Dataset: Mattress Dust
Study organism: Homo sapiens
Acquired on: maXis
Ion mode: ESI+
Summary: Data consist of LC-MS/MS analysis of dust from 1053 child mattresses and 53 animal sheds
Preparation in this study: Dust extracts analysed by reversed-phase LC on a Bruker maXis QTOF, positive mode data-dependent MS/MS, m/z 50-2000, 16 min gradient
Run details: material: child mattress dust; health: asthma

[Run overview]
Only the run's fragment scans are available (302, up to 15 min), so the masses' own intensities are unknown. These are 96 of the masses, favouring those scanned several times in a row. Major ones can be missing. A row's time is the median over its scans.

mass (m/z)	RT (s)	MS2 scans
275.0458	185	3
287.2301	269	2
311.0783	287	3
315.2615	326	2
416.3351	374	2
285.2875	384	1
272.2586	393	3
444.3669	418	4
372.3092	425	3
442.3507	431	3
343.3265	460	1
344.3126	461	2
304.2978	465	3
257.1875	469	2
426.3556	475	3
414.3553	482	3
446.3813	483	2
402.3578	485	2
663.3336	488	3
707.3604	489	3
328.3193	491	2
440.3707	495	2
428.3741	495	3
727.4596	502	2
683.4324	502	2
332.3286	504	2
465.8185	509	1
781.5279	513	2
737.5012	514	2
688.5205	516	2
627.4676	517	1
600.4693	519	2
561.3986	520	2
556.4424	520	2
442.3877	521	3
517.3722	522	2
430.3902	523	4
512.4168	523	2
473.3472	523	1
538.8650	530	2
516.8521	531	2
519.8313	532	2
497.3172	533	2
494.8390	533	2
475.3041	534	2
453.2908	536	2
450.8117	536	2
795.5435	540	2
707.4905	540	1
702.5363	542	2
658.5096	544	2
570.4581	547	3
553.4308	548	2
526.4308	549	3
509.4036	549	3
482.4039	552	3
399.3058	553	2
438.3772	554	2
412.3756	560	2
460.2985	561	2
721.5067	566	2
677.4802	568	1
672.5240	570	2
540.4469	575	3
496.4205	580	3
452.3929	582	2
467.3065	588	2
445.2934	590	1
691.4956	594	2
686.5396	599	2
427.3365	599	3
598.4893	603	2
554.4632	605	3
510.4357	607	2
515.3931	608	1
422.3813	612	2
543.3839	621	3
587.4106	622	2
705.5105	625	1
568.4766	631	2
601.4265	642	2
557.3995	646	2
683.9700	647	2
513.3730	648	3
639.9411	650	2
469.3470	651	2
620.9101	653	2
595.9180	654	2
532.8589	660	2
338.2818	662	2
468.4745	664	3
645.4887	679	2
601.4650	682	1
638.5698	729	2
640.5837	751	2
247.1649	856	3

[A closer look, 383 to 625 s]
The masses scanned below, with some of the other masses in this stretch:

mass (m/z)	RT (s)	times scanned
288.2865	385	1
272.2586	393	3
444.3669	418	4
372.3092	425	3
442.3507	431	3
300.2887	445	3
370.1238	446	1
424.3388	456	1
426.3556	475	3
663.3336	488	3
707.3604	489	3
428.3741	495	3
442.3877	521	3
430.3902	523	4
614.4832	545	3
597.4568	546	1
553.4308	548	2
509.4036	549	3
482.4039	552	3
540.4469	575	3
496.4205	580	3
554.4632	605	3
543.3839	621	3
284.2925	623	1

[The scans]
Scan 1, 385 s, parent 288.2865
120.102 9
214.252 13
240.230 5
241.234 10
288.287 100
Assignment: Composition C17H38NO2+; not identified further.
Assigned peaks:
  288.287 = C17H38NO2+ (precursor)
  240.230 = C15H30NO+
  214.252 = C14H32N+ loss of C3H6O2
  120.102 = C5H14NO2+

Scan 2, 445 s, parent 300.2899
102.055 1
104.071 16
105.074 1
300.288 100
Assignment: Composition C18H38NO2+; not identified further. Class: Carboxylic acids and derivatives.
Assigned peaks:
  300.288 = C18H38NO2+ (precursor)
  104.071 = C4H10NO2+
  102.055 = C4H8NO2+

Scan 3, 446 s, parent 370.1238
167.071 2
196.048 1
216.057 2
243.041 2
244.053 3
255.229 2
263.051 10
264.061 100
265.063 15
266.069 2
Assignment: [M+H]+ of C18H18F3NO4: Etofenamate, O=C(OCCOCCO)c1ccccc1Nc1cccc(C(F)(F)F)c1. Class: Benzene and substituted derivatives.
Candidates for C18H18F3NO4 [M+H]+, with the chance of each:
  Etofenamate, O=C(OCCOCCO)c1ccccc1Nc1cccc(C(F)(F)F)c1 (100%)
  not listed (0%)

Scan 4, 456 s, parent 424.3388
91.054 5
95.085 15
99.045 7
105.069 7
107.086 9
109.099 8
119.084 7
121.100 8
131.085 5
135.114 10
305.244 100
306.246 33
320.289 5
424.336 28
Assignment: Composition C25H46NO4+; not identified further.
Assigned peaks:
  305.244 = C20H33O2+
  131.085 = C10H11+
  121.100 = C9H13+
  109.099 = C8H13+
  107.086 = C8H11+
  105.069 = C8H9+
  99.045 = C5H7O2+
  95.085 = C7H11+
  91.054 = C7H7+

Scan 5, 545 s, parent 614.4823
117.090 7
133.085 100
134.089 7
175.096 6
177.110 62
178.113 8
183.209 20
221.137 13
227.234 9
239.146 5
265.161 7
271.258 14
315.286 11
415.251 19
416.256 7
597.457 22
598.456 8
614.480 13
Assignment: [M+NH4]+ of C31H64O10; a weak lead is CCCCCCCCCCCCCOCCOCCOCCOCCOCCOCCOCCOCCOCCO or something close to it. Class: Organooxygen compounds.
Candidates for C31H64O10 [M+NH4]+, with the chance of each:
  CCCCCCCCCCCCCOCCOCCOCCOCCOCCOCCOCCOCCOCCO (37%)
  CC(C)CCCCCCCCCCOCCOCCOCCOCCOCCOCCOCCOCCOCCO (6%)
  CCCCCCCCCCC(C)COCCOCCOCCOCCOCCOCCOCCOCCOCCO (4%)
  not listed (53%)
Assigned peaks:
  614.480 = C31H68NO10+ (precursor)
  598.456 = C30H64NO10+ loss of CH4
  597.457 = C31H65O10+ loss of NH3
  415.251 = C18H39O10+
  315.286 = C19H39O3+
  239.146 = C10H23O6+
  227.234 = C15H31O+
  221.137 = C10H21O5+
  183.209 = C13H27+
  175.096 = C8H15O4+
  133.085 = C6H13O3+
  117.090 = C6H13O2+

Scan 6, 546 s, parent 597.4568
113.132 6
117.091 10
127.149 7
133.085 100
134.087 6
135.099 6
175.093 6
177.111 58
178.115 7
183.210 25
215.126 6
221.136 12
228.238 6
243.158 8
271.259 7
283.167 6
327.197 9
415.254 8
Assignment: Elutes with scan 5, and together they fit one molecule, C31H64O10, as [M+NH4]+ there and [M+H]+ here. That would make the ion C31H65O10+.
Candidates for C31H64O10 [M+H]+, with the chance of each:
  CCCCCCCCCCCCCOCCOCCOCCOCCOCCOCCOCCOCCOCCO (44%)
  CC(C)CCCCCCCCCCOCCOCCOCCOCCOCCOCCOCCOCCOCCO (6%)
  CCCCCCCCCCC(C)COCCOCCOCCOCCOCCOCCOCCOCCOCCO (3%)
  CCC(C)CCCCCCCCCOCCOCCOCCOCCOCCOCCOCCOCCOCCO (in silico) (3%)
  not listed (44%)
Assigned peaks:
  415.254 = C18H39O10+
  283.167 = C19H23O2+
  243.158 = C13H23O4+
  221.136 = C10H21O5+
  215.126 = C11H19O4+
  183.210 = C13H27+
  133.085 = C6H13O3+
  127.149 = C9H19+
  117.091 = C6H13O2+
  113.132 = C8H17+

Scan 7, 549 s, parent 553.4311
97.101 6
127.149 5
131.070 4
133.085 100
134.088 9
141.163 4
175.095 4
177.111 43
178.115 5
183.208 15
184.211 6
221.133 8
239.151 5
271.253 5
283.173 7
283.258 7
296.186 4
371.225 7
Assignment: Ion C29H61O9+, likely [M+H]+ of C29H60O9; structure open. Class: Organooxygen compounds.
Assigned peaks:
  371.225 = C16H35O9+
  283.173 = C12H27O7+
  239.151 = C10H23O6+
  221.133 = C17H17+
  133.085 = C6H13O3+
  131.070 = C6H11O3+
  127.149 = C9H19+
  97.101 = C7H13+

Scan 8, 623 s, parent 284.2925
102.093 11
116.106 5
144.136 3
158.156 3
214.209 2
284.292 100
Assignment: Ion C18H38NO+, likely [M+H]+ of C18H37NO; structure open.
Candidates for C18H37NO [M+H]+, with the chance of each:
  N-tridecylpentanamide, CCCCCCCCCCCCCNC(=O)CCCC (26%)
  N-ethylpalmitamide, CCCCCCCCCCCCCCCC(=O)NCC (6%)
  Dodecanamide, N-hexyl-, CCCCCCCCCCCC(=O)NCCCCCC (5%)
  not listed (63%)
Assigned peaks:
  284.292 = C18H38NO+ (precursor)
  158.156 = C9H20NO+
  116.106 = C6H14NO+
  102.093 = C5H12NO+

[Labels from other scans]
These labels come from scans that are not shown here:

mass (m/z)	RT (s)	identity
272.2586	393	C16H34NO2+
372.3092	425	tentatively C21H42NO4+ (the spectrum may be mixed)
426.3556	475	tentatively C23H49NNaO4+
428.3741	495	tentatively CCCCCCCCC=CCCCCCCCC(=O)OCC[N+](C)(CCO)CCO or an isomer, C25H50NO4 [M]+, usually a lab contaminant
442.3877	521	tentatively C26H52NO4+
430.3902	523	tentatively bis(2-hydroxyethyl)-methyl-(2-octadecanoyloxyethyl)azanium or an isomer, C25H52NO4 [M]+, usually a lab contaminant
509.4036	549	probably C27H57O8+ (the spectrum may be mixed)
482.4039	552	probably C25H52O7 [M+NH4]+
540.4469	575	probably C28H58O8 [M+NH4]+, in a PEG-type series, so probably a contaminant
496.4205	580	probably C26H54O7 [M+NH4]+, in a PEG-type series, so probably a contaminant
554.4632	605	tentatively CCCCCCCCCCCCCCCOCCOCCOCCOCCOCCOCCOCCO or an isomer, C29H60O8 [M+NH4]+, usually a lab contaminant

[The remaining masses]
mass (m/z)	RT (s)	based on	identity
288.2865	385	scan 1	C17H38NO2+
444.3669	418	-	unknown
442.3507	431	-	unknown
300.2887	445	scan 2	C18H38NO2+
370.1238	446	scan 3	Etofenamate, C18H18F3NO4 [M+H]+
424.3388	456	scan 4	C25H46NO4+
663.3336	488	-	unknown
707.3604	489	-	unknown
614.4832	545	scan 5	tentatively CCCCCCCCCCCCCOCCOCCOCCOCCOCCOCCOCCOCCOCCO or an isomer, C31H64O10 [M+NH4]+, usually a lab contaminant
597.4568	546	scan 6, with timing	probably [M+H]+ of the molecule that gives 614.4832 (tentatively CCCCCCCCCCCCCOCCOCCOCCOCCOCCOCCOCCOCCOCCO or an isomer), usually a lab contaminant
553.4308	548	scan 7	probably C29H60O9 [M+H]+
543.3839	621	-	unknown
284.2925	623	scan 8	probably C18H37NO [M+H]+

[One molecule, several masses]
- At 545 s, 2 masses probably come from one molecule, tentatively CCCCCCCCCCCCCOCCOCCOCCOCCOCCOCCOCCOCCOCCO or an isomer (C31H64O10), usually a lab contaminant: 614.4832 [M+NH4]+ and 597.4568 [M+H]+.